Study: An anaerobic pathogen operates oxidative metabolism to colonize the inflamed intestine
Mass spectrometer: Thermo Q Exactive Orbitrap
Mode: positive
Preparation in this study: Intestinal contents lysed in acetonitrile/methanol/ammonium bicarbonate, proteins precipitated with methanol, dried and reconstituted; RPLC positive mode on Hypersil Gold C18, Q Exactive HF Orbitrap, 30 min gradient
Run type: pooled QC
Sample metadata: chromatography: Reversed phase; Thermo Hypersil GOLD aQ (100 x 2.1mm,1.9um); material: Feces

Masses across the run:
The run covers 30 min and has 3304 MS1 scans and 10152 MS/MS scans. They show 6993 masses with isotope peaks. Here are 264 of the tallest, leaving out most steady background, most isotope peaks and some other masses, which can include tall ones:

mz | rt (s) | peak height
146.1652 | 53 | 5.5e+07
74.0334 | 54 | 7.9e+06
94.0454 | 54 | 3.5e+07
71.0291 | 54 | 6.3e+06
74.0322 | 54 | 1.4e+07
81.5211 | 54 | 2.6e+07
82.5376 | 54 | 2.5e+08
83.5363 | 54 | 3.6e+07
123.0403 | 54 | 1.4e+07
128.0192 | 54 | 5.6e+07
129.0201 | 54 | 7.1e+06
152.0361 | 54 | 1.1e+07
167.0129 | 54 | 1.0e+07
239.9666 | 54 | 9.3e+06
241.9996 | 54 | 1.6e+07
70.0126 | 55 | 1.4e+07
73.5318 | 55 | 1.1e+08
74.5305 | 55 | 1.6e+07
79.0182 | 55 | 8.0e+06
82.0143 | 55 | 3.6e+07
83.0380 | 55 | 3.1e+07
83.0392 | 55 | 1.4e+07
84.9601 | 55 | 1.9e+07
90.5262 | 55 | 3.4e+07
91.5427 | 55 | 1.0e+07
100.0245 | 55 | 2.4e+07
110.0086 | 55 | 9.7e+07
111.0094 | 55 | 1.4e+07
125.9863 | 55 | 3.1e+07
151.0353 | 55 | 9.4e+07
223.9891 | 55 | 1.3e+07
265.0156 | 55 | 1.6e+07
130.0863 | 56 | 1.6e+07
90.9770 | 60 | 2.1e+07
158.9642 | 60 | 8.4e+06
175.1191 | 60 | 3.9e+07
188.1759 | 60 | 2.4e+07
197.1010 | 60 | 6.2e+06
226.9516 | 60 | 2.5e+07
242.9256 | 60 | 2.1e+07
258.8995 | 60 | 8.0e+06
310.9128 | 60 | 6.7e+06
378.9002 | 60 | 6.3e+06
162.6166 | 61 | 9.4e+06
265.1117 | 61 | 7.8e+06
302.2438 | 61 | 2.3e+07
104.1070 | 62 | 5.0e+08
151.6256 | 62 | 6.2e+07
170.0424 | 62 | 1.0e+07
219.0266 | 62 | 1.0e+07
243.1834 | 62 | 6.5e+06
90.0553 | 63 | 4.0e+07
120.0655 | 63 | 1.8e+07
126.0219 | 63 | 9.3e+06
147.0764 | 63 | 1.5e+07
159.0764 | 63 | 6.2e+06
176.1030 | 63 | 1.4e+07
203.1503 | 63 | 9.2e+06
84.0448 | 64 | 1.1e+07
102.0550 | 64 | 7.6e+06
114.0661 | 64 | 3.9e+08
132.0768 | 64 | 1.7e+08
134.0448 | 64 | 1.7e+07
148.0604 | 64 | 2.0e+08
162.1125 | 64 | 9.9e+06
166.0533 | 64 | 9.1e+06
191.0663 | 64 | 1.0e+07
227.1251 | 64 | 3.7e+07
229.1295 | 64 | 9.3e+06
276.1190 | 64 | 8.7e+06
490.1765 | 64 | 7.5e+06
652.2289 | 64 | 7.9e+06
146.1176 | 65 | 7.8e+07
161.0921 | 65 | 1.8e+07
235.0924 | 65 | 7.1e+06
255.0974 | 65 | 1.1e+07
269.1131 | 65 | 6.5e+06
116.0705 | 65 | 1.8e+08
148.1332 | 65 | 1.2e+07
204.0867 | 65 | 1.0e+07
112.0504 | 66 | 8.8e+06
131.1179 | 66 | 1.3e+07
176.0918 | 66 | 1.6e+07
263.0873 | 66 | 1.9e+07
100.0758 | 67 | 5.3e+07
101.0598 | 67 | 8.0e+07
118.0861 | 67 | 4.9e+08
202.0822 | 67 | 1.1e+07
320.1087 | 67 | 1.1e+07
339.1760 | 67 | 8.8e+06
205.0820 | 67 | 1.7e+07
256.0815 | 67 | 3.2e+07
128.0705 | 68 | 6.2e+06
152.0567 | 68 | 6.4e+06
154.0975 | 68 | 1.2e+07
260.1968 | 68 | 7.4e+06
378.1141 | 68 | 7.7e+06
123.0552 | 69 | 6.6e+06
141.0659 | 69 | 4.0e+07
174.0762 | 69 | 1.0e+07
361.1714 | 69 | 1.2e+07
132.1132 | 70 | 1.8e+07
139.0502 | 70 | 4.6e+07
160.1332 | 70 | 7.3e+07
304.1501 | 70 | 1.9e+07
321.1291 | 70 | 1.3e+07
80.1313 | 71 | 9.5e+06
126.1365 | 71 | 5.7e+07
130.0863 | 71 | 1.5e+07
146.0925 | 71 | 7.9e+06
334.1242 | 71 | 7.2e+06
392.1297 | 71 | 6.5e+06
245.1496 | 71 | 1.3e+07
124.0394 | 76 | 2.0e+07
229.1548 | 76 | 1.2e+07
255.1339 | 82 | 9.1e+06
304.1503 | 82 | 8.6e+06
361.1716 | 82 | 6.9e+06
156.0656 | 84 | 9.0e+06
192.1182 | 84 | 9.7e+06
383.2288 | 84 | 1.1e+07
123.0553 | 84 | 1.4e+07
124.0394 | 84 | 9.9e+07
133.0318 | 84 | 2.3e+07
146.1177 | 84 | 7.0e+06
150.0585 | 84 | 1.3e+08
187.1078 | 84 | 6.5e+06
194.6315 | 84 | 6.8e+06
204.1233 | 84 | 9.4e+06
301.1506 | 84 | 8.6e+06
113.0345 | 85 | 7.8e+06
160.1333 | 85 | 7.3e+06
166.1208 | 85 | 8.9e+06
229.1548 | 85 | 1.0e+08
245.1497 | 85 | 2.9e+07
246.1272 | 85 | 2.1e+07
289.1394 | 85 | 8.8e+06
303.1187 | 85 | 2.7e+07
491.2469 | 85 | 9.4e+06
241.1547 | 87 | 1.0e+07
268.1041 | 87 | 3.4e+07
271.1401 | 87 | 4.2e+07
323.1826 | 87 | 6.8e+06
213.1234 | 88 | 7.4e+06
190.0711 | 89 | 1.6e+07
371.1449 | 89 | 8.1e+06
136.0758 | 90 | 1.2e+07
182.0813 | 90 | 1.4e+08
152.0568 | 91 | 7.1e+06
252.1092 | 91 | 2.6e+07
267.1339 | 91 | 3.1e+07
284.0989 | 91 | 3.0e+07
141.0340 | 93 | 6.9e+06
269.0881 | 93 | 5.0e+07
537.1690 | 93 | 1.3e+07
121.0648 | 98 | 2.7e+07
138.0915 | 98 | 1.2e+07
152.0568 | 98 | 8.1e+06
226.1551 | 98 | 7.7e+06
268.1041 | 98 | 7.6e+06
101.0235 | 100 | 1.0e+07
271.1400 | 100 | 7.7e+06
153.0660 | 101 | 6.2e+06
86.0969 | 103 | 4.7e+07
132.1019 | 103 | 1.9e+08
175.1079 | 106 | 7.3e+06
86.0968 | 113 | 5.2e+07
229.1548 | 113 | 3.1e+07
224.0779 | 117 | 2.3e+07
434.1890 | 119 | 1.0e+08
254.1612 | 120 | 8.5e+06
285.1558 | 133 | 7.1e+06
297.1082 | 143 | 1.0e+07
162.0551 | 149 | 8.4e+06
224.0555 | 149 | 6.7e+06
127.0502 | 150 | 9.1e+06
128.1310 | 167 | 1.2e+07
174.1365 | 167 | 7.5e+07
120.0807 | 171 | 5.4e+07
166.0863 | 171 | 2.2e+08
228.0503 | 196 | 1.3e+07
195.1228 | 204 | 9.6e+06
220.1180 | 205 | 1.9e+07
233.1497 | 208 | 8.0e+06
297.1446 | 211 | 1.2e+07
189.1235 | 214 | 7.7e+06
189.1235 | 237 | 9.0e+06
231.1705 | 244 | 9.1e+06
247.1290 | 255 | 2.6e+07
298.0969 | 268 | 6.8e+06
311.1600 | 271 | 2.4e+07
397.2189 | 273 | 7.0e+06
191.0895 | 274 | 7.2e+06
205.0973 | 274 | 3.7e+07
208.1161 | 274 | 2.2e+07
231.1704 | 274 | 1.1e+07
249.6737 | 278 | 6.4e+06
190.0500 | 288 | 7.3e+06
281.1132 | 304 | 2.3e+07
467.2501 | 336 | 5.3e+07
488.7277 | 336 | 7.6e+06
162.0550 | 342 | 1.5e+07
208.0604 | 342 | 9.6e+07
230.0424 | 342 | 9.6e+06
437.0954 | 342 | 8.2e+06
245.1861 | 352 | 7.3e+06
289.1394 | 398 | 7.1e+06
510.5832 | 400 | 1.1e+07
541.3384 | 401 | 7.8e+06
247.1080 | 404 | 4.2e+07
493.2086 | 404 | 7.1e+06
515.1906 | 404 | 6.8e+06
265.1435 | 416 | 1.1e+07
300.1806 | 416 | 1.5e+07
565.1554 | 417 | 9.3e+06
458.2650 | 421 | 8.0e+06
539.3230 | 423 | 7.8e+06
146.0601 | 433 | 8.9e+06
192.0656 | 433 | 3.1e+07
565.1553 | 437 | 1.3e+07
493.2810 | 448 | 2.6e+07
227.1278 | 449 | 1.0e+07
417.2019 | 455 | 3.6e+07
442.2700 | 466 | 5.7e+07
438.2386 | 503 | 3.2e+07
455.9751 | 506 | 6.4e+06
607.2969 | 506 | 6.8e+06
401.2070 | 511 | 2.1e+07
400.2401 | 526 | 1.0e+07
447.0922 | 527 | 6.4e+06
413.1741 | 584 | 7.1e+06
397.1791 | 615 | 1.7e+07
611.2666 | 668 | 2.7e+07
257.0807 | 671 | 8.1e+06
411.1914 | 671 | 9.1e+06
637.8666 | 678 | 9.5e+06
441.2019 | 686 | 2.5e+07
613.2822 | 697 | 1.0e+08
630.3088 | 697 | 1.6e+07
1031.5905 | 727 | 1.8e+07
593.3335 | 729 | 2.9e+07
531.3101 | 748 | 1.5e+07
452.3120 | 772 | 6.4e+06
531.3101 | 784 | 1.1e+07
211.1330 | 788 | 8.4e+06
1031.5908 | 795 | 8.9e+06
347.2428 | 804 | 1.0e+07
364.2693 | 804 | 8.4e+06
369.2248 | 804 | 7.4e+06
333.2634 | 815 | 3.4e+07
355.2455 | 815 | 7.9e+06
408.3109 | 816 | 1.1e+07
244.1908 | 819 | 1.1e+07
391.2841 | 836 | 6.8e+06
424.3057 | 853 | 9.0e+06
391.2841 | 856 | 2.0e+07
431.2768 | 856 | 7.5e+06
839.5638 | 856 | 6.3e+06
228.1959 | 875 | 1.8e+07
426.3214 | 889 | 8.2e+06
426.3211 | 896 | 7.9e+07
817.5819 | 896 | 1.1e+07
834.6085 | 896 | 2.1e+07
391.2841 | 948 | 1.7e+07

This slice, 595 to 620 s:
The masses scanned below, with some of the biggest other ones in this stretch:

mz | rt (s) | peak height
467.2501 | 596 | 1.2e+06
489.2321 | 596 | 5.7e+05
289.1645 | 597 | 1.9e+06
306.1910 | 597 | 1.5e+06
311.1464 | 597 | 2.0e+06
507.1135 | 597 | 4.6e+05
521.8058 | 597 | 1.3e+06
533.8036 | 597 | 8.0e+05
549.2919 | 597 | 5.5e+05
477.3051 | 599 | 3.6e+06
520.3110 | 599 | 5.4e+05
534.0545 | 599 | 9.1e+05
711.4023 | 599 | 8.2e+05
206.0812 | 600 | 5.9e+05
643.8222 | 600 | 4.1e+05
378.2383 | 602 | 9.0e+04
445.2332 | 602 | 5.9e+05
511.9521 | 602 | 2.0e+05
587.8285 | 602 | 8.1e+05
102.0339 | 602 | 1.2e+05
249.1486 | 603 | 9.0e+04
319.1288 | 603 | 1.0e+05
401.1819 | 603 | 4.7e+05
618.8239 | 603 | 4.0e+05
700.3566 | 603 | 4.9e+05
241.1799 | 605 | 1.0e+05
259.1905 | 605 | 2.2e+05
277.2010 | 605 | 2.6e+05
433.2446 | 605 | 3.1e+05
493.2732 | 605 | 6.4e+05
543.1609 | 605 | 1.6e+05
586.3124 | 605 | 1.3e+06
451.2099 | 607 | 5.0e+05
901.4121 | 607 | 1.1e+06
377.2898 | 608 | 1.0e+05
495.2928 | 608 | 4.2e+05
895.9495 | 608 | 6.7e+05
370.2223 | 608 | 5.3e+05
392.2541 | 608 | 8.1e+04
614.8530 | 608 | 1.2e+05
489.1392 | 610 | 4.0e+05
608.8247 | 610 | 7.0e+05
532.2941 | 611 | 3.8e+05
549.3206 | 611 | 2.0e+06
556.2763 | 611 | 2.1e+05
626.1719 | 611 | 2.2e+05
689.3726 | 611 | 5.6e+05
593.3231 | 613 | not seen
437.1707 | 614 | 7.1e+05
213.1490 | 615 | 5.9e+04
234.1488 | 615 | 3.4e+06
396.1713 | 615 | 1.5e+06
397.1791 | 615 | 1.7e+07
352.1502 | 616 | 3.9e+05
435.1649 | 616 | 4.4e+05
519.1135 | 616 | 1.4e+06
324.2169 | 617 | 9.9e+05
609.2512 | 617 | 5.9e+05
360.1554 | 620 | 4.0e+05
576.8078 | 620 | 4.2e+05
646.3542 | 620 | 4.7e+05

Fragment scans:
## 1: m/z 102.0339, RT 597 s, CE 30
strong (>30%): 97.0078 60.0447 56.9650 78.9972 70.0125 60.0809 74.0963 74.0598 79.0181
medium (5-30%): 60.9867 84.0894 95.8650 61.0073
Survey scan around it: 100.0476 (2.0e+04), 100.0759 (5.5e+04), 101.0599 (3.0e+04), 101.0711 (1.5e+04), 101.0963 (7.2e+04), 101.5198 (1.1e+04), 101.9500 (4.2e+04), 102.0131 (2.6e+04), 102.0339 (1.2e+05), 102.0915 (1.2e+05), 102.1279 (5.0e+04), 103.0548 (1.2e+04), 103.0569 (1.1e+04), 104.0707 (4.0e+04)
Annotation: Unassigned. The spectrum may be mixed.

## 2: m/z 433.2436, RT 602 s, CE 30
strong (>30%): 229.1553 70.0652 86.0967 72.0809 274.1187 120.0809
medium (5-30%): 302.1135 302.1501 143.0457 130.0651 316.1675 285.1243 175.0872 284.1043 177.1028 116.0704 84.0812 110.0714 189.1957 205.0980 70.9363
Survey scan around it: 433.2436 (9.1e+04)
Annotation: Ion C22H33N4O5+, likely [M+H]+ of C22H32N4O5; structure open. This scan alone may not settle the call. Confidence 0.88.
Peaks: 70.0652 = C4H8N+; 72.0809 = C4H10N+; 84.0812 = C5H10N+; 86.0967 = C5H12N+; 110.0714 = C5H8N3+; 116.0704 = C5H10NO2+; 120.0809 = C8H10N+; 130.0651 = C9H8N+; 143.0457 = C5H7N2O3+; 175.0872 = C10H11N2O+; 177.1028 = C10H13N2O+; 189.1957 = C10H25N2O+; 205.0980 = C11H13N2O2+; 229.1553 = C11H21N2O3+; 274.1187 = C14H16N3O3+; 284.1043 = C17H16O4+•; 285.1243 = C16H17N2O3+; 302.1135 = C15H16N3O4+; 302.1501 = C16H20N3O3+
Structure candidates for C22H32N4O5 [M+H]+, most likely first: CC(N)C(=O)NC(C(=O)NC(Cc1ccccc1)C(=O)N1CCCC1C(=O)O)C(C)C (in silico), p=12%; other, p=88%

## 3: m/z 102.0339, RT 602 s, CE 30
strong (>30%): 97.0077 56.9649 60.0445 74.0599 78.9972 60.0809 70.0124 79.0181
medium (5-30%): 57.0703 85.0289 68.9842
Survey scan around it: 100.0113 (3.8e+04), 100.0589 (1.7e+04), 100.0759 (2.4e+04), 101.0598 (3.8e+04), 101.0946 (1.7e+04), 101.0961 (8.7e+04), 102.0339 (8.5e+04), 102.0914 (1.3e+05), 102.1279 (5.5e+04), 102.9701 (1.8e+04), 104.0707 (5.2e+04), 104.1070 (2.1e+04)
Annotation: Unassigned. The spectrum may be mixed.

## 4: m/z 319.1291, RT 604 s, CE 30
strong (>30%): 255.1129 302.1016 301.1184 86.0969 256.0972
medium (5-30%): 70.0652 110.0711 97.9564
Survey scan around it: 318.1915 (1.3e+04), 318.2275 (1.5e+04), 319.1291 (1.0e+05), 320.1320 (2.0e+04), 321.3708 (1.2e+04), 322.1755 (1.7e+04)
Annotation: Best ion formula, uncertain: C16H19N2O5+. Confidence 0.78.
Peaks: 70.0652 = C4H8N+; 86.0969 = C5H12N+; 255.1129 = C15H15N2O2+ loss of CH2O2 + H2O; 256.0972 = C15H14NO3+ loss of CH5NO2; 301.1184 = C16H17N2O4+ loss of H2O; 302.1016 = C16H16NO5+ loss of NH3

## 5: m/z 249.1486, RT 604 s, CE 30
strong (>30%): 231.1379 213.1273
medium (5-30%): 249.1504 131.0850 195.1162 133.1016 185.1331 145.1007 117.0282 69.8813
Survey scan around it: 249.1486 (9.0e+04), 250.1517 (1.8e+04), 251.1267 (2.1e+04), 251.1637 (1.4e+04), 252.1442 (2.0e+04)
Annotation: Ion C15H21O3+, likely [M+H]+ of C15H20O3; structure open. Confidence 0.87.
Peaks: 131.0850 = C10H11+; 133.1016 = C10H13+; 145.1007 = C11H13+; 185.1331 = C14H17+ loss of CH2O2 + H2O; 195.1162 = C15H15+ loss of 3 H2O; 213.1273 = C15H17O+ loss of 2 H2O; 231.1379 = C15H19O2+ loss of H2O; 249.1504 = C15H21O3+ precursor
Structure candidates for C15H20O3 [M+H]+, most likely first: inuviscolide, C=C1C(=O)OC2CC(=C)C3CCC(C)(O)C3CC12, p=23%; Micheliolide, C=C1C(=O)OC2C1CCC(C)=C1CCC(C)(O)C12, p=10%; Ivalin, C=C1C(=O)OC2CC3(C)CC(O)CC(=C)C3CC12, p=5%; C=C1C(=O)OC2C(=C)C3CCC(C)(O)C3CCC12, p=4%; other, p=58%

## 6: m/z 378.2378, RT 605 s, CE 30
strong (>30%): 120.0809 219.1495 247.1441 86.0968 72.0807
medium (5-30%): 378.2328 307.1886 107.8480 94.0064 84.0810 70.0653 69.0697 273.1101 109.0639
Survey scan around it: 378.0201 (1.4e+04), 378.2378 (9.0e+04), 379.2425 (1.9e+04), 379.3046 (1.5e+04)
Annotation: [M+H]+ of C20H31N3O4; a weak lead is Phe-Leu-Val, CC(C)CC(NC(=O)C(N)Cc1ccccc1)C(=O)NC(C(=O)O)C(C)C or something close to it. Confidence 0.52. Likely class: Polypeptides.
Peaks: 69.0697 = C5H9+; 70.0653 = C4H8N+; 72.0807 = C4H10N+; 84.0810 = C5H10N+; 86.0968 = C5H12N+; 120.0809 = C8H10N+; 219.1495 = C13H19N2O+; 247.1441 = C14H19N2O2+; 307.1886 = C16H25N3O3+•

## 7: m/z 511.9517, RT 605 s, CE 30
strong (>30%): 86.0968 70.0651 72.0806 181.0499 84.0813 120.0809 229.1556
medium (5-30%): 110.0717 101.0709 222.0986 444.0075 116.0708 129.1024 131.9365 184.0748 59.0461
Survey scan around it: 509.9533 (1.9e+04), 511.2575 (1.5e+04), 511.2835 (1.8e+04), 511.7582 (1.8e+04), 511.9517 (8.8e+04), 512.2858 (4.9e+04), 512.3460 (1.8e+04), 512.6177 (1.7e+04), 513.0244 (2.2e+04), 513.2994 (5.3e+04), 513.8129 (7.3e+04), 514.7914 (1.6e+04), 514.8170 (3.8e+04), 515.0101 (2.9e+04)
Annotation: Fragments with one fitting formula: 129.1024 C6H13N2O+, 120.0809 C8H10N+, 116.0708 C5H10NO2+, 110.0717 C5H8N3+, 101.0709 C4H9N2O+, 86.0968 C5H12N+, 84.0813 C5H10N+, 72.0806 C4H10N+, 70.0651 C4H8N+. Commonly read as 120.0809 (phenylalanine immonium), 110.0717 (histidine immonium), 84.0813 (lysine or pipecolate immonium), though other structures fit.

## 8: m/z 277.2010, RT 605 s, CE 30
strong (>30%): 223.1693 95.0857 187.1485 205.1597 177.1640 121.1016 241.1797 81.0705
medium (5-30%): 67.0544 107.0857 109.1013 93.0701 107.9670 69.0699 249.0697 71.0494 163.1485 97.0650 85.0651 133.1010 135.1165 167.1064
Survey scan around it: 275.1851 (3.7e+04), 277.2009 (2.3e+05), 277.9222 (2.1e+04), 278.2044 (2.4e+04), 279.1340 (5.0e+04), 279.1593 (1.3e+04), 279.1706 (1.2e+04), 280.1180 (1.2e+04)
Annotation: Ion C14H29O5+, likely [M+H]+ of C14H28O5; structure open. Confidence 0.99.
Peaks: 67.0544 = C5H7+; 69.0699 = C5H9+; 71.0494 = C4H7O+; 81.0705 = C6H9+; 85.0651 = C5H9O+; 93.0701 = C7H9+; 95.0857 = C7H11+; 97.0650 = C6H9O+; 107.0857 = C8H11+; 109.1013 = C8H13+; 121.1016 = C9H13+; 133.1010 = C10H13+; 135.1165 = C10H15+; 163.1485 = C12H19+; 177.1640 = C13H21+; 187.1485 = C14H19+; 205.1597 = C14H21O+; 223.1693 = C14H23O2+ loss of 3 H2O; 241.1797 = C14H25O3+ loss of 2 H2O

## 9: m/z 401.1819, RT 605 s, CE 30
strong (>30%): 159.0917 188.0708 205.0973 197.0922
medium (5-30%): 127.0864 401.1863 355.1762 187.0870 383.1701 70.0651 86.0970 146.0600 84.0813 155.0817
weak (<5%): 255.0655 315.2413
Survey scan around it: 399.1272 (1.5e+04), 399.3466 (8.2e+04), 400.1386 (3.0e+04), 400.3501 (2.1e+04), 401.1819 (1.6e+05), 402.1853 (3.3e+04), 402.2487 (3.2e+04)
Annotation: Ion C20H25N4O5+, likely [M+H]+ of C20H24N4O5; structure open. Confidence 0.94. Likely class: Carboxylic acids and derivatives.
Peaks: 70.0651 = C4H8N+; 84.0813 = C5H10N+; 86.0970 = C5H12N+; 127.0864 = C6H11N2O+; 146.0600 = C9H8NO+; 155.0817 = C7H11N2O2+; 159.0917 = C10H11N2+; 187.0870 = C11H11N2O+; 188.0708 = C11H10NO2+; 197.0922 = C9H13N2O3+; 205.0973 = C11H13N2O2+; 255.0655 = C15H11O4+; 355.1762 = C19H23N4O3+ loss of CH2O2; 401.1863 = C20H25N4O5+ precursor
Structure candidates for C20H24N4O5 [M+H]+, most likely first: CC(C)C1N=C(O)C(CC(=O)NC(Cc2c[nH]c3ccccc23)C(=O)O)N=C1O (in silico), p=6%; CC=C(NC(=O)C(C)NC(C)=O)C(=O)NC(Cc1c[nH]c2ccccc12)C(=O)O (in silico), p=4%; other, p=90%

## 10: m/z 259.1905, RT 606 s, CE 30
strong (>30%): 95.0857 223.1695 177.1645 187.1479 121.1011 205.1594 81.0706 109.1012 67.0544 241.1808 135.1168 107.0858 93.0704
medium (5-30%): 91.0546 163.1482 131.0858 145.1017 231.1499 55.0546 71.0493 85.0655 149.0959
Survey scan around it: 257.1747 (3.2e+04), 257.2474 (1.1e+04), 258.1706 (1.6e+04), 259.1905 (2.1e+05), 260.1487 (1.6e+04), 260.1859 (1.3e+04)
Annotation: Appears at about the same time as scan 8, and the two masses fit one molecule, C14H28O5, as [M+H]+ there and [M+H-H2O]+ here. So this ion is probably C14H27O4+.
Peaks: 55.0546 = C4H7+; 67.0544 = C5H7+; 71.0493 = C4H7O+; 81.0706 = C6H9+; 85.0655 = C5H9O+; 91.0546 = C7H7+; 93.0704 = C7H9+; 95.0857 = C7H11+; 107.0858 = C8H11+; 109.1012 = C8H13+; 121.1011 = C9H13+; 131.0858 = C10H11+; 135.1168 = C10H15+; 145.1017 = C11H13+; 163.1482 = C12H19+; 177.1645 = C13H21+; 187.1479 = C14H19+; 205.1594 = C14H21O+ loss of 3 H2O; 223.1695 = C14H23O2+ loss of 2 H2O; 241.1808 = C14H25O3+ loss of H2O

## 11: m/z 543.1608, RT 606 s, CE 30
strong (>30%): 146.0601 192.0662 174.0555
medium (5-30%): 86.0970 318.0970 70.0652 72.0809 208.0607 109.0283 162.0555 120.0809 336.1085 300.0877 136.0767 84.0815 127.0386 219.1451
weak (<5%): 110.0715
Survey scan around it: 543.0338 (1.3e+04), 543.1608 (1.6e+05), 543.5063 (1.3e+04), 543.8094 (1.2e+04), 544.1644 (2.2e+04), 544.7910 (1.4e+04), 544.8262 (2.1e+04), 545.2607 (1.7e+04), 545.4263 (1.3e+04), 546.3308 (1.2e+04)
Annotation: Fragments with one fitting formula: 127.0386 C6H7O3+, 120.0809 C8H10N+, 109.0283 C6H5O2+, 86.0970 C5H12N+, 72.0809 C4H10N+, 70.0652 C4H8N+. Commonly read as 86.0970 (leucine or isoleucine immonium), though other structures fit. Formula candidates: C26H27N2O11+, score 0.45.

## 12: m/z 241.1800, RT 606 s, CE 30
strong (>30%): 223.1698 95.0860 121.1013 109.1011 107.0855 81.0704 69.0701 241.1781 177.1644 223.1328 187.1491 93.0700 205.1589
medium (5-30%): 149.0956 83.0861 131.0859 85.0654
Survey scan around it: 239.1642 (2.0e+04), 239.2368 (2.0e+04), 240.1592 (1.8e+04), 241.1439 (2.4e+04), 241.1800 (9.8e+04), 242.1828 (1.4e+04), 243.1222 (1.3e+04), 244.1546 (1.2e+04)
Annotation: Elutes with scan 8, and together they fit one molecule, C14H28O5, as [M+H]+ there and [M+H-2H2O]+ here. The ion is then C14H25O3+.
Peaks: 69.0701 = C5H9+; 81.0704 = C6H9+; 83.0861 = C6H11+; 85.0654 = C5H9O+; 93.0700 = C7H9+; 95.0860 = C7H11+; 107.0855 = C8H11+; 109.1011 = C8H13+; 121.1013 = C9H13+; 131.0859 = C10H11+; 177.1644 = C13H21+ loss of CH2O2 + H2O; 187.1491 = C14H19+ loss of 3 H2O; 205.1589 = C14H21O+ loss of 2 H2O; 223.1698 = C14H23O2+ loss of H2O; 241.1781 = C14H25O3+ precursor

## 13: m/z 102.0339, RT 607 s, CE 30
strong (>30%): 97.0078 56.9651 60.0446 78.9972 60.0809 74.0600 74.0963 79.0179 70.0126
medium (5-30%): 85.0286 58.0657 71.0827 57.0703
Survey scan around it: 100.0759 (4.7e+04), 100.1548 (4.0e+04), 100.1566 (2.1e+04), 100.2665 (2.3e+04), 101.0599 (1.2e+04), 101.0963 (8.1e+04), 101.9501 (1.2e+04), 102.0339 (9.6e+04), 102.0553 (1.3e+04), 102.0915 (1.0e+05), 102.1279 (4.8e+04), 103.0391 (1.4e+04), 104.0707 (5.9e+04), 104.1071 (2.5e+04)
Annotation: No confident match or formula. The spectrum may be mixed.

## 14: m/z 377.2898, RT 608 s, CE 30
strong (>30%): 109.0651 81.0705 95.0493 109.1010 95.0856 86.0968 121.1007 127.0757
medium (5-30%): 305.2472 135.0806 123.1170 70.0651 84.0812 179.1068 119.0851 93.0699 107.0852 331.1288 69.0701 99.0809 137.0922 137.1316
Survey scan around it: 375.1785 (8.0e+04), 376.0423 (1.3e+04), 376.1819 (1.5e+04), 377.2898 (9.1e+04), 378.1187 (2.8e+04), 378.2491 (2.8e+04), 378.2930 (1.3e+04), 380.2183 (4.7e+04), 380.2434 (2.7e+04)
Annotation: Fragments with one fitting formula: 135.0806 C9H11O+, 127.0757 C7H11O2+, 123.1170 C9H15+, 109.1010 C8H13+, 109.0651 C7H9O+, 107.0852 C8H11+, 99.0809 C6H11O+, 95.0856 C7H11+, 95.0493 C6H7O+, 93.0699 C7H9+, 86.0968 C5H12N+, 84.0812 C5H10N+, 70.0651 C4H8N+, 69.0701 C5H9+. Commonly read as 86.0968 (leucine or isoleucine immonium), 84.0812 (lysine or pipecolate immonium), 70.0651 (proline immonium), though other structures fit.

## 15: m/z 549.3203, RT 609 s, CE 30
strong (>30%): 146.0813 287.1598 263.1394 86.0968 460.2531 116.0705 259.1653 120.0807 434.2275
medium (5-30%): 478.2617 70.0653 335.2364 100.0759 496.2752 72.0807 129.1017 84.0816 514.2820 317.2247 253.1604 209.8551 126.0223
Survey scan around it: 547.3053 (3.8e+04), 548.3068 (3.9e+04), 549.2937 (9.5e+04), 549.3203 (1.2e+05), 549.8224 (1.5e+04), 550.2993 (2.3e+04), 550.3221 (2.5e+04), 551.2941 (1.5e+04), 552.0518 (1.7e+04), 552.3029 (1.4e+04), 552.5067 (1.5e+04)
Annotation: Ion C26H49N2O8S+, likely [M+NH4]+ of C26H45NO8S; structure open. Confidence 0.72. Likely class: Steroids and steroid derivatives. This scan alone may not settle the call.
Peaks: 70.0653 = C4H8N+; 72.0807 = C4H10N+; 84.0816 = C5H10N+; 86.0968 = C5H12N+; 100.0759 = C5H10NO+; 116.0705 = C5H10NO2+; 120.0807 = C8H10N+; 126.0223 = C2H8NO3S+; 129.1017 = C6H13N2O+; 146.0813 = C6H12NO3+; 259.1653 = C12H23N2O4+; 263.1394 = C14H19N2O3+; 287.1598 = C13H23N2O5+; 460.2531 = C26H38NO4S+; 478.2617 = C26H40NO5S+; 514.2820 = C26H44NO7S+ loss of H2O + NH3
Structure candidates for C26H45NO8S [M+NH4]+, most likely first: CC(CCC(=O)NCCS(=O)(=O)O)C1CCC2C3C(O)CC4C(O)C(O)CCC4(C)C3CC(O)C12C, p=7%; CC(CCC(=O)NCCS(=O)(=O)O)C1CCC2(O)C3C(O)CC4CC(O)CC(O)C4(C)C3CCC12C, p=3%; other, p=90%

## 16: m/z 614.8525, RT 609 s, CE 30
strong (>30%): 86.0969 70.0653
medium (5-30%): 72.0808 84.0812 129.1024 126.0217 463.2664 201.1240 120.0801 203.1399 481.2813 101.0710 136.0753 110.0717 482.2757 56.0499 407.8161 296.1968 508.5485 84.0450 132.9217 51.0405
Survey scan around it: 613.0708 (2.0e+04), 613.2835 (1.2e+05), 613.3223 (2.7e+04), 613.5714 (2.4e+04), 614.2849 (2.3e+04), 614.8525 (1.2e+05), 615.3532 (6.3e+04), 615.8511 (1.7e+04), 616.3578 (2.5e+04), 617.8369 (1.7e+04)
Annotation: Fragments with one fitting formula: 136.0753 C8H10NO+, 129.1024 C6H13N2O+, 110.0717 C5H8N3+, 101.0710 C4H9N2O+, 86.0969 C5H12N+, 84.0812 C5H10N+, 72.0808 C4H10N+, 70.0653 C4H8N+, 56.0499 C3H6N+. Commonly read as 86.0969 (leucine or isoleucine immonium), 84.0812 (lysine or pipecolate immonium), 70.0653 (proline immonium), though other structures fit.

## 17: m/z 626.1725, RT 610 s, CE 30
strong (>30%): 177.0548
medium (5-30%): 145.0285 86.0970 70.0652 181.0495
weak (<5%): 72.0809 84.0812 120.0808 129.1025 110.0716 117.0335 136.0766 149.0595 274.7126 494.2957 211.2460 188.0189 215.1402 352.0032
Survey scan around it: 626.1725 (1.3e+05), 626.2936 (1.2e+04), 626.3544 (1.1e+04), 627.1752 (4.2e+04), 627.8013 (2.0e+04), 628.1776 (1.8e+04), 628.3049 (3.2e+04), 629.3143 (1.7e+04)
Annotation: Ion C27H32NO16+, likely [M+NH4]+ of C27H28O16; structure open. Confidence 0.76.
Peaks: 145.0285 = C9H5O2+; 177.0548 = C10H9O3+; 181.0495 = C9H9O4+

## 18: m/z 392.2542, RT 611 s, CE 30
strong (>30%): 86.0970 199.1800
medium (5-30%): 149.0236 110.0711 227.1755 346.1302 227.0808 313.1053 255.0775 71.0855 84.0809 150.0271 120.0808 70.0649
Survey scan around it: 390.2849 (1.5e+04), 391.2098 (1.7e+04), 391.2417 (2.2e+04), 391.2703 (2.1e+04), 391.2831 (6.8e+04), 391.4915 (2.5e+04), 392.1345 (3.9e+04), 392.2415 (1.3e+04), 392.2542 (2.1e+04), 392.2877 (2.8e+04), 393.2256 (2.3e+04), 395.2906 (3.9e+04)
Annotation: [M+H]+ of C21H33N3O4; a weak lead is Leu-Leu-Phe, CC(C)CC(N)C(=O)NC(CC(C)C)C(=O)NC(Cc1ccccc1)C(=O)O or something close to it. Confidence 0.52. Likely class: Polypeptides. The spectrum may be mixed.
Peaks: 70.0649 = C4H8N+; 71.0855 = C5H11+; 84.0809 = C5H10N+; 86.0970 = C5H12N+; 110.0711 = C5H8N3+; 120.0808 = C8H10N+; 149.0236 = C8H5O3+; 199.1800 = C11H23N2O+; 227.1755 = C12H23N2O2+
Structure candidates for C21H33N3O4 [M+H]+, most likely first: Leu-Leu-Phe, CC(C)CC(N)C(=O)NC(CC(C)C)C(=O)NC(Cc1ccccc1)C(=O)O, p=17%; Ile-Leu-Phe, CCC(C)C(N)C(=O)NC(CC(C)C)C(=O)NC(Cc1ccccc1)C(=O)O, p=5%; Leu-Ile-Phe, CCC(C)C(NC(=O)C(N)CC(C)C)C(=O)NC(Cc1ccccc1)C(=O)O, p=5%; Ile-Ile-Phe, CCC(C)C(N)C(=O)NC(C(=O)NC(Cc1ccccc1)C(=O)O)C(C)CC, p=4%; other, p=69%

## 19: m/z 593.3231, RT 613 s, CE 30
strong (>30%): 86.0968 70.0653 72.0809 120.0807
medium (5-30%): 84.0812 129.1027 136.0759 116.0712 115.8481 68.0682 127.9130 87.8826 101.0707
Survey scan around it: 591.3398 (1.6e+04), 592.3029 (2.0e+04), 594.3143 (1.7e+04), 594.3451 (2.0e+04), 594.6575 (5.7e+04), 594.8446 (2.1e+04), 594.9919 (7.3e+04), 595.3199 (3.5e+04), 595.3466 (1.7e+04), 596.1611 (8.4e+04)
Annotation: Fragments with one fitting formula: 136.0759 C8H10NO+, 129.1027 C6H13N2O+, 120.0807 C8H10N+, 116.0712 C5H10NO2+, 101.0707 C4H9N2O+, 86.0968 C5H12N+, 84.0812 C5H10N+, 72.0809 C4H10N+, 70.0653 C4H8N+. Commonly read as 136.0759 (tyrosine immonium), 120.0807 (phenylalanine immonium), 86.0968 (leucine or isoleucine immonium), though other structures fit. Formula candidates: C34H45N2O7+, score 0.14.

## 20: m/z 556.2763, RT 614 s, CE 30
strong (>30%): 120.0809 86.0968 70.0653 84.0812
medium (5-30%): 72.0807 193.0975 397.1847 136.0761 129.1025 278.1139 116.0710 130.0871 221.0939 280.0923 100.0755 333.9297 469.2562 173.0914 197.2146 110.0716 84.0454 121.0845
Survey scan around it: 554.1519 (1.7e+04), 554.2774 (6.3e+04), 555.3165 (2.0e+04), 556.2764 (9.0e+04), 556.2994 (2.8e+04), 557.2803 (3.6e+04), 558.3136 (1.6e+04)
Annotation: Likely Leu-enkephalin, CC(C)CC(NC(=O)C(Cc1ccccc1)NC(=O)CNC(=O)CNC(=O)C(N)Cc1ccc(O)cc1)C(=O)O or a close isomer (C28H37N5O7, [M+H]+). Confidence 0.80.
Peaks: 70.0653 = C4H8N+; 72.0807 = C4H10N+; 84.0454 = C4H6NO+; 84.0812 = C5H10N+; 86.0968 = C5H12N+; 100.0755 = C5H10NO+; 110.0716 = C5H8N3+; 116.0710 = C5H10NO2+; 120.0809 = C8H10N+; 129.1025 = C6H13N2O+; 130.0871 = C6H12NO2+; 136.0761 = C8H10NO+; 173.0914 = C7H13N2O3+; 193.0975 = C10H13N2O2+; 221.0939 = C14H11N3+•; 278.1139 = C13H16N3O4+; 280.0923 = C12H14N3O5+; 397.1847 = C18H27N3O7+•
Structure candidates for C28H37N5O7 [M+H]+, most likely first: Leu-enkephalin, CC(C)CC(NC(=O)C(Cc1ccccc1)NC(=O)CNC(=O)CNC(=O)C(N)Cc1ccc(O)cc1)C(=O)O, p=44%; CCC(C)C(NC(=O)C(Cc1ccccc1)NC(=O)CNC(=O)CNC(=O)C(N)Cc1ccc(O)cc1)C(=O)O, p=4%; other, p=52%

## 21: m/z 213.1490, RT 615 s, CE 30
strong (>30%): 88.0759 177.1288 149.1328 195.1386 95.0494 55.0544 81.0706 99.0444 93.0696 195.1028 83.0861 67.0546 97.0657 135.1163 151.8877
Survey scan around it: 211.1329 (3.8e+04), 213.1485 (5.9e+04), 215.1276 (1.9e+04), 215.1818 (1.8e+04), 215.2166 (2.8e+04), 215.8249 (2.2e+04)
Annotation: Best ion formula, uncertain: C12H21O3+. Confidence 0.87.
Peaks: 55.0544 = C4H7+; 67.0546 = C5H7+; 81.0706 = C6H9+; 83.0861 = C6H11+; 93.0696 = C7H9+; 95.0494 = C6H7O+; 97.0657 = C6H9O+; 99.0444 = C5H7O2+; 135.1163 = C10H15+ loss of C2H6O3; 149.1328 = C11H17+ loss of CH2O2 + H2O; 195.1386 = C12H19O2+ loss of H2O

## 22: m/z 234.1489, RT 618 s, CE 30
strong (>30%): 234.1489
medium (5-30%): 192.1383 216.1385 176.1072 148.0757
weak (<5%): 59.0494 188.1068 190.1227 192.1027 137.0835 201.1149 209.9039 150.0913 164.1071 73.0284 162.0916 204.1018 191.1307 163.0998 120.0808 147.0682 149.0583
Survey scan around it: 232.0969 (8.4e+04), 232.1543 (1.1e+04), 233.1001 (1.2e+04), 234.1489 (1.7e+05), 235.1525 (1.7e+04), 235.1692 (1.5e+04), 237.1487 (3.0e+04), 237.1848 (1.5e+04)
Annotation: Composition C14H20NO2+; not identified further. Confidence 0.97.
Peaks: 59.0494 = C3H7O+; 73.0284 = C3H5O2+; 120.0808 = C8H10N+; 137.0835 = C8H11NO+•; 148.0757 = C9H10NO+ loss of C5H10O; 150.0913 = C9H12NO+ loss of C5H8O; 162.0916 = C10H12NO+ loss of C4H8O; 164.1071 = C10H14NO+ loss of C4H6O; 176.1072 = C11H14NO+ loss of C3H6O; 188.1068 = C12H14NO+ loss of C2H6O; 190.1227 = C12H16NO+ loss of C2H4O; 192.1027 = C11H14NO2+ loss of C3H6; 192.1383 = C12H18NO+ loss of C2H2O; 201.1149 = C13H15NO+•; 204.1018 = C12H14NO2+ loss of C2H6; 216.1385 = C14H18NO+ loss of H2O; 234.1489 = C14H20NO2+ precursor

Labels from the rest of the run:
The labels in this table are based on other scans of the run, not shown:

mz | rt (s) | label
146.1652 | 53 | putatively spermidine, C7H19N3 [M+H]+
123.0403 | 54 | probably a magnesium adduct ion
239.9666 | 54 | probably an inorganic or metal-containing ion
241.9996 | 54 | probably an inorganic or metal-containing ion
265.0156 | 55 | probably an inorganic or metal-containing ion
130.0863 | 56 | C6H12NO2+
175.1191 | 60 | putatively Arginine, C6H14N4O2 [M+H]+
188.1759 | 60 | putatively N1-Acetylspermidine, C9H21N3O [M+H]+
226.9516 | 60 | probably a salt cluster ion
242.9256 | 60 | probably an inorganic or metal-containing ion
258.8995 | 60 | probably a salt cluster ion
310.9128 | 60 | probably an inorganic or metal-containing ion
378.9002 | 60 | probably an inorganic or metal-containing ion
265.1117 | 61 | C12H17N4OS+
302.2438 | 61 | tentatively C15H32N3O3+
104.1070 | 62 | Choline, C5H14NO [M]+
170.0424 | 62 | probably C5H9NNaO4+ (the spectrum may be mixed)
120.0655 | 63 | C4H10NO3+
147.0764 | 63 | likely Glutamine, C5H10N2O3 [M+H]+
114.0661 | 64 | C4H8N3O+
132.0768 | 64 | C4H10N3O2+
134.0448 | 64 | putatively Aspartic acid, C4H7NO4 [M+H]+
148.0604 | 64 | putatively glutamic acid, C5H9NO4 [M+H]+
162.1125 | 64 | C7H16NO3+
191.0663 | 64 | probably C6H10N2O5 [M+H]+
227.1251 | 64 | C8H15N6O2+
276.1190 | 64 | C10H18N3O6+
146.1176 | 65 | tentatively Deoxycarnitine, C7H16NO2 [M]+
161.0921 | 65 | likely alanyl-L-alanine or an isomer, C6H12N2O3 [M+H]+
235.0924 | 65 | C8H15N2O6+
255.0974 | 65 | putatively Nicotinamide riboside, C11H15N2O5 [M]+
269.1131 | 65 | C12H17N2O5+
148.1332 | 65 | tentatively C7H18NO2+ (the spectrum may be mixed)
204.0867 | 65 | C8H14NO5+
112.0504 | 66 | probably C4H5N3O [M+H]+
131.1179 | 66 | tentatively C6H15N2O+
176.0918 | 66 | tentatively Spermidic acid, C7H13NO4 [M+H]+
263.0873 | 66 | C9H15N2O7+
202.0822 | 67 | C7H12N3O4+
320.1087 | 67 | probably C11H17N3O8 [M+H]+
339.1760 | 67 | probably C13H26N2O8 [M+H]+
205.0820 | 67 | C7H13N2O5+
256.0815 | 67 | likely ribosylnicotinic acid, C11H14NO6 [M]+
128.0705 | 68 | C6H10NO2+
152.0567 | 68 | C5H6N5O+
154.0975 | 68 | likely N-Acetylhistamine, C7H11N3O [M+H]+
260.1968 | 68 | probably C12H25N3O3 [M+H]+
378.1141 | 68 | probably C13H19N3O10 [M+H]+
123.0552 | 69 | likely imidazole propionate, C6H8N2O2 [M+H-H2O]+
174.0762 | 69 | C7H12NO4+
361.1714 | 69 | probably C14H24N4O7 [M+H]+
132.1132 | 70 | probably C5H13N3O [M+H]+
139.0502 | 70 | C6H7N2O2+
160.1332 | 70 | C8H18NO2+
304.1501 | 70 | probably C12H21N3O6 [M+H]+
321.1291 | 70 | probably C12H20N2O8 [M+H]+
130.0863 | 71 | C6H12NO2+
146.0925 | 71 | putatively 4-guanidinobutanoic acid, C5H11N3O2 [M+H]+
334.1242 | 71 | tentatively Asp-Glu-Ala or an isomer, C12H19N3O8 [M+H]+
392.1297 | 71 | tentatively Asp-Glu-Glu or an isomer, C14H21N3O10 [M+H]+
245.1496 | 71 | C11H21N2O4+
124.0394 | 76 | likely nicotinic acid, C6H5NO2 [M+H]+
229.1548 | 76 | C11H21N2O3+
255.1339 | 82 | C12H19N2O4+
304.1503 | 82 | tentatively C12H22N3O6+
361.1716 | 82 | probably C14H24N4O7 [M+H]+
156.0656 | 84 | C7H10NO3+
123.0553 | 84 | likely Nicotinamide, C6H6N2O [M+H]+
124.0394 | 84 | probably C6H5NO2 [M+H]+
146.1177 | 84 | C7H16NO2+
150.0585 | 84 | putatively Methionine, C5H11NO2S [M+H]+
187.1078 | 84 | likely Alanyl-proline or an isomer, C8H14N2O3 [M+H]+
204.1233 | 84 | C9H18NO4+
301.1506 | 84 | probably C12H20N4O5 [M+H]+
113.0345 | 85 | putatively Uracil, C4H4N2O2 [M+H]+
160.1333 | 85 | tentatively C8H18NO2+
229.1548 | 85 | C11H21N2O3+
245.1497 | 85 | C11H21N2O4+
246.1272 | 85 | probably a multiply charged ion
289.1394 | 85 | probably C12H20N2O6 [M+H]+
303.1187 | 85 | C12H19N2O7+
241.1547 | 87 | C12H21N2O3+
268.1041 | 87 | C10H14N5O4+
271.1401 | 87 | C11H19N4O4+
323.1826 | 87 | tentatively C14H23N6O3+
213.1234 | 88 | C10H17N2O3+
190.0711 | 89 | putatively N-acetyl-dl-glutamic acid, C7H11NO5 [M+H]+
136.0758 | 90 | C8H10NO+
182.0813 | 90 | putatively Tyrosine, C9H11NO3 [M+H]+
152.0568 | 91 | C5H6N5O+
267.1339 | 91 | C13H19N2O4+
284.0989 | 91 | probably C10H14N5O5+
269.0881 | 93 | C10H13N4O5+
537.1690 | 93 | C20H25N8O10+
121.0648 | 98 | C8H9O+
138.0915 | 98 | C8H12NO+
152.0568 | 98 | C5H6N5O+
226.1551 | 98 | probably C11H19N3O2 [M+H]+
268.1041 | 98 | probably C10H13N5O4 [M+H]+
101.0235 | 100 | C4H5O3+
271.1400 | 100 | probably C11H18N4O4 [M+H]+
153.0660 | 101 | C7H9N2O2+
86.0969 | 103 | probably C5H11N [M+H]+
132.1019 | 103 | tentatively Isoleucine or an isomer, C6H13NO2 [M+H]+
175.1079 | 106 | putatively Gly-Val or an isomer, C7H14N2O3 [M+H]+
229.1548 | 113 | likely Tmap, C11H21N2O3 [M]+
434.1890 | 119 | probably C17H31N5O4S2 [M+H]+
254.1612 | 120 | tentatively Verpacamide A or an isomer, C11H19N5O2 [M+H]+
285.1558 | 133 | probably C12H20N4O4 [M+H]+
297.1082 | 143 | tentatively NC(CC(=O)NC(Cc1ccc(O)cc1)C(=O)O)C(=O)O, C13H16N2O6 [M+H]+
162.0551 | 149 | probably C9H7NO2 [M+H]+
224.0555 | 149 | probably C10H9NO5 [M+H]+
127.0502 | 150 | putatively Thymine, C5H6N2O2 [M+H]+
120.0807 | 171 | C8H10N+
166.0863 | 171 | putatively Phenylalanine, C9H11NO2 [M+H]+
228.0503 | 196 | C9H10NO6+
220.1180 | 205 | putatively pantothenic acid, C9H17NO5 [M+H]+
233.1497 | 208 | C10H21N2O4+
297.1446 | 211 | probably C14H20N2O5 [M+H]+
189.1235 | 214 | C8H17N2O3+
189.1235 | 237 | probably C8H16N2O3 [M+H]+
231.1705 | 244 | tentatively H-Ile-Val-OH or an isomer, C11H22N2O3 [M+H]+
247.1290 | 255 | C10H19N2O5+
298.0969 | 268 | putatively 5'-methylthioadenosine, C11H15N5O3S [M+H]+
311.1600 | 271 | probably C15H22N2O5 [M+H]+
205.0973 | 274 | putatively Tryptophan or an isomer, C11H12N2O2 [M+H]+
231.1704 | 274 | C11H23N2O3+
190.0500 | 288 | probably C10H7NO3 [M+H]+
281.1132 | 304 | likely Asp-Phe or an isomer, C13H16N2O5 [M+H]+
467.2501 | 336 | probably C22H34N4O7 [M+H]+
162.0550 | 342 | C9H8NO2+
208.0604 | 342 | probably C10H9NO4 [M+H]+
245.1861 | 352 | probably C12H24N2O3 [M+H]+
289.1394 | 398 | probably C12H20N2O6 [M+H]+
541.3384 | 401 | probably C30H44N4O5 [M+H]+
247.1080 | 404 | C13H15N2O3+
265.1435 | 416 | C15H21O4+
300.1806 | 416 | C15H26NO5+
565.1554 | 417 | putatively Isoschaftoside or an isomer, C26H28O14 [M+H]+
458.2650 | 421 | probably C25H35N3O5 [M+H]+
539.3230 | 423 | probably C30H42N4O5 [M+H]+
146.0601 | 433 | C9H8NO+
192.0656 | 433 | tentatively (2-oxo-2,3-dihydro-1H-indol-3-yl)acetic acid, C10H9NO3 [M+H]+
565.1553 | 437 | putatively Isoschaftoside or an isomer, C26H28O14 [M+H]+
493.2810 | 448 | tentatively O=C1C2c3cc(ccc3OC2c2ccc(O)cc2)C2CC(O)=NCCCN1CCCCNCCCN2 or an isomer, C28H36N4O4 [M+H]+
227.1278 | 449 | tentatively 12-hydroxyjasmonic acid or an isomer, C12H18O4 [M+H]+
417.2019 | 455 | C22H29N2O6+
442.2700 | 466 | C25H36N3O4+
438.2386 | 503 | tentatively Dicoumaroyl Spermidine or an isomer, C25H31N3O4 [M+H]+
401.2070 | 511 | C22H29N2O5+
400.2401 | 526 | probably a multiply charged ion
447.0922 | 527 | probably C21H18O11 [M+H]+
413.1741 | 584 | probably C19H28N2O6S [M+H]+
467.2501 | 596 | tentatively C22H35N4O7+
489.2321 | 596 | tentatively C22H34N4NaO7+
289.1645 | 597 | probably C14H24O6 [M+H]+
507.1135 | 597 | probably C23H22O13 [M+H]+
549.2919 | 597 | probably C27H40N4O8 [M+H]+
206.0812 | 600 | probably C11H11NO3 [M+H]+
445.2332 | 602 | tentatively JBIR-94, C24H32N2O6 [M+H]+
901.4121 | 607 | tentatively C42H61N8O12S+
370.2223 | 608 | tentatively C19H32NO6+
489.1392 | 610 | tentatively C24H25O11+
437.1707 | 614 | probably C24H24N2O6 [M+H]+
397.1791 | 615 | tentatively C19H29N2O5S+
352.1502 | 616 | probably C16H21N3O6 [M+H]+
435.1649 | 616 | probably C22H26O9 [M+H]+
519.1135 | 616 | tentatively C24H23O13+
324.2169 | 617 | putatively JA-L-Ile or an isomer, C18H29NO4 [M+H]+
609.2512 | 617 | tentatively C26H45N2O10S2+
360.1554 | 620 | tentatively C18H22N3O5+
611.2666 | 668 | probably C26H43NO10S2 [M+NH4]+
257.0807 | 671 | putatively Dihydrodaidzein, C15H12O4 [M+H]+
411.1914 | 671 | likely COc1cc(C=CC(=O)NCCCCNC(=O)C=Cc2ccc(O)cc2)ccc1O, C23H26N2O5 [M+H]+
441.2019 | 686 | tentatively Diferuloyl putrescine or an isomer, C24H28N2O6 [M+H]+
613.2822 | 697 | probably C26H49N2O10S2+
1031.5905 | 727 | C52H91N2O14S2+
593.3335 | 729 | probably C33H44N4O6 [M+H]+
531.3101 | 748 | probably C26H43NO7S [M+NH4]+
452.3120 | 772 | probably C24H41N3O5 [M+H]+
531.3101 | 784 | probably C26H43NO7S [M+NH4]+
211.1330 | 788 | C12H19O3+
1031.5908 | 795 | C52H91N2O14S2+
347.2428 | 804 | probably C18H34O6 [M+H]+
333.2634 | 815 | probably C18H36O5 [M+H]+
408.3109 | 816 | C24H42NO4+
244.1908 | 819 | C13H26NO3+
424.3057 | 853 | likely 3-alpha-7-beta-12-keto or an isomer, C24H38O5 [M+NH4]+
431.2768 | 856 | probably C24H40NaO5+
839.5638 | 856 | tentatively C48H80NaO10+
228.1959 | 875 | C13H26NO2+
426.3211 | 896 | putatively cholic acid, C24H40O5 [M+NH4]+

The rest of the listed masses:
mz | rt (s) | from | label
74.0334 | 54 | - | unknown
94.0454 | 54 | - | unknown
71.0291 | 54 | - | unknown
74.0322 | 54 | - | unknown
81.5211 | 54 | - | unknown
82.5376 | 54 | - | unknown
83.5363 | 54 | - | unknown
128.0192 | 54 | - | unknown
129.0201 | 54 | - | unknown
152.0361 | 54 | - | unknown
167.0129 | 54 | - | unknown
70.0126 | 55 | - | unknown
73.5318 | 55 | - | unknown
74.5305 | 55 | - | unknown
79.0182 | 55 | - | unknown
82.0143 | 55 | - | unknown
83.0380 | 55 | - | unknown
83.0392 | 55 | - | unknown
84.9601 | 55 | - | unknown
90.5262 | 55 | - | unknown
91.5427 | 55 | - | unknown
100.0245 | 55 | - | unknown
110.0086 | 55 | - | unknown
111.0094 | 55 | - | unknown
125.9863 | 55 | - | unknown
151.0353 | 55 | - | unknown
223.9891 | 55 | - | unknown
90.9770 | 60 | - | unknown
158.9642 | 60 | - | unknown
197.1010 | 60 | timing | probably [M+Na]+ of the molecule that gives 175.1191 (putatively Arginine)
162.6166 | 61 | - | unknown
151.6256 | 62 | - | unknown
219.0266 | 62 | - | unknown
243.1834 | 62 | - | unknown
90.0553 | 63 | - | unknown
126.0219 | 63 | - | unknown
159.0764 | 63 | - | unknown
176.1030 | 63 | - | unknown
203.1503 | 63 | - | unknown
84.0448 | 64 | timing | probably [M+H-2H2O]+ of the molecule that gives 120.0655 (C4H9NO3)
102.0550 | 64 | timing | probably [M+H-H2O]+ of the molecule that gives 120.0655 (C4H9NO3)
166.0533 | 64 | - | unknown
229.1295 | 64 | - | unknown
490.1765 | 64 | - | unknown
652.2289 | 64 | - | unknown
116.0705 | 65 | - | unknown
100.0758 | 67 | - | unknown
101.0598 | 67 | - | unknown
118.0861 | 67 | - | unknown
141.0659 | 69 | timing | probably [M+H]+ of the molecule that gives 123.0552 (likely imidazole propionate)
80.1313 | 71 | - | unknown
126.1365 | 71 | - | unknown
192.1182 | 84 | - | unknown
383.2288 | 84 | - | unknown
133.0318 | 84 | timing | probably [M+H-NH3]+ of the molecule that gives 150.0585 (putatively Methionine)
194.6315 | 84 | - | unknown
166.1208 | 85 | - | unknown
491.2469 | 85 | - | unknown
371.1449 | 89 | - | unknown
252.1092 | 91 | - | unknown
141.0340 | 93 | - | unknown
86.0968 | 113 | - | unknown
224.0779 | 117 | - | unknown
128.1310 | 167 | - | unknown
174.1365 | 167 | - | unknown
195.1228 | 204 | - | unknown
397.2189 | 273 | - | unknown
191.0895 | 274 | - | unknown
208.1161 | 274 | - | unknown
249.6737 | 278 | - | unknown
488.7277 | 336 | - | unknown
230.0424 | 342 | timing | probably [M+Na]+ of the molecule that gives 208.0604 (C10H9NO4)
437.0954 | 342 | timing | probably [2M+Na]+ of the molecule that gives 208.0604 (C10H9NO4)
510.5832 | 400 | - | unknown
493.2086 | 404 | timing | probably [2M+H]+ of the molecule that gives 247.1080 (C13H14N2O3)
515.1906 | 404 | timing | probably [2M+Na]+ of the molecule that gives 247.1080 (C13H14N2O3)
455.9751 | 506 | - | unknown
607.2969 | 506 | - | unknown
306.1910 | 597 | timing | probably [M+NH4]+ of the molecule that gives 289.1645 (C14H24O6)
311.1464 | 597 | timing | probably [M+Na]+ of the molecule that gives 289.1645 (C14H24O6)
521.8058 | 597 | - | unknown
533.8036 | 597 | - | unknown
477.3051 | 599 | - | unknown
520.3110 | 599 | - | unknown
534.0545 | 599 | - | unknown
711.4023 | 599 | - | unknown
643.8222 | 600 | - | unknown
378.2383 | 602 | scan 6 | tentatively Phe-Leu-Val or an isomer, C20H31N3O4 [M+H]+
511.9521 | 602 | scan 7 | unknown
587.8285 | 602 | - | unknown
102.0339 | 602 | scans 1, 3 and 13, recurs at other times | unknown (perhaps background, or a peak's tail)
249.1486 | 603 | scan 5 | probably C15H20O3 [M+H]+
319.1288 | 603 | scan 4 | tentatively C16H19N2O5+
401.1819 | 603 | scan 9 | probably C20H24N4O5 [M+H]+
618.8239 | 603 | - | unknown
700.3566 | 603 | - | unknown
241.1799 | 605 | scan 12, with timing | probably [M+H-2H2O]+ of the molecule that gives 277.2010 (C14H28O5)
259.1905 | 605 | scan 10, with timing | probably [M+H-H2O]+ of the molecule that gives 277.2010 (C14H28O5)
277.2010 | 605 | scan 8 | probably C14H28O5 [M+H]+
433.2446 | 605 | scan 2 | probably C22H32N4O5 [M+H]+
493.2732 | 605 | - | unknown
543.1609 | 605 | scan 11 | unknown
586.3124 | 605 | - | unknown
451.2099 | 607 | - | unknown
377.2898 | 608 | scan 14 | unknown
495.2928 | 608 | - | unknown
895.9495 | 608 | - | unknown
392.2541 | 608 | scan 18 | tentatively Leu-Leu-Phe or an isomer, C21H33N3O4 [M+H]+ (the spectrum may be mixed)
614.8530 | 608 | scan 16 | unknown
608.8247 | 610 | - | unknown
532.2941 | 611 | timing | probably [M+H]+ of the molecule that gives 549.3206 (C26H45NO8S)
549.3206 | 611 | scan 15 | probably C26H45NO8S [M+NH4]+
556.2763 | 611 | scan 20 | likely Leu-enkephalin or an isomer, C28H37N5O7 [M+H]+, often an added standard
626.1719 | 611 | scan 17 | probably C27H28O16 [M+NH4]+
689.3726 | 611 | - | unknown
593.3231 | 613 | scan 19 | unknown
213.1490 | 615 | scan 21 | tentatively C12H21O3+
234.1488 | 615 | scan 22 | C14H20NO2+
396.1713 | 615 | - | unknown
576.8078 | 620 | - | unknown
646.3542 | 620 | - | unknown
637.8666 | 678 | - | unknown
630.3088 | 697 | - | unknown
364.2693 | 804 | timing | probably [M+NH4]+ of the molecule that gives 347.2428 (C18H34O6)
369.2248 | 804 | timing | probably [M+Na]+ of the molecule that gives 347.2428 (C18H34O6)
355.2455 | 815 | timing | probably [M+Na]+ of the molecule that gives 333.2634 (C18H36O5)
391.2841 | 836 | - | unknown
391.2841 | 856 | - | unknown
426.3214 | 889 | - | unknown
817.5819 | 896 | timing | probably [2M+H]+ of the molecule that gives 426.3211 (putatively cholic acid)
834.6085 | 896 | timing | probably [2M+NH4]+ of the molecule that gives 426.3211 (putatively cholic acid)
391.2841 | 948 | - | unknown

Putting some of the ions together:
- At 60 s, 2 masses probably come from one molecule, putatively Arginine (C6H14N4O2): 175.1191 [M+H]+ and 197.1010 [M+Na]+.
- At 63 s, 3 masses probably come from one molecule, C4H9NO3: 120.0655 [M+H]+, 102.0550 [M+H-H2O]+ and 84.0448 [M+H-2H2O]+.
- At 69 s, 2 masses probably come from one molecule, likely imidazole propionate (C6H8N2O2): 123.0552 [M+H-H2O]+ and 141.0659 [M+H]+.
- At 84 s, 2 masses probably come from one molecule, putatively Methionine (C5H11NO2S): 150.0585 [M+H]+ and 133.0318 [M+H-NH3]+.
- At 342 s, 3 masses probably come from one molecule, C10H9NO4: 208.0604 [M+H]+, 230.0424 [M+Na]+ and 437.0954 [2M+Na]+.
- At 404 s, 3 masses probably come from one molecule, C13H14N2O3: 247.1080 [M+H]+, 493.2086 [2M+H]+ and 515.1906 [2M+Na]+.
- At 597 s, 3 masses probably come from one molecule, C14H24O6: 289.1645 [M+H]+, 311.1464 [M+Na]+ and 306.1910 [M+NH4]+.
- At 605 s, 3 masses probably come from one molecule, C14H28O5: 277.2010 [M+H]+, 259.1905 [M+H-H2O]+ and 241.1799 [M+H-2H2O]+.
- At 611 s, 2 masses probably come from one molecule, C26H45NO8S: 549.3206 [M+NH4]+ and 532.2941 [M+H]+.
- At 804 s, 3 masses probably come from one molecule, C18H34O6: 347.2428 [M+H]+, 369.2248 [M+Na]+ and 364.2693 [M+NH4]+.
- At 815 s, 2 masses probably come from one molecule, C18H36O5: 333.2634 [M+H]+ and 355.2455 [M+Na]+.
- At 896 s, 3 masses probably come from one molecule, putatively cholic acid (C24H40O5): 426.3211 [M+NH4]+, 817.5819 [2M+H]+ and 834.6085 [2M+NH4]+.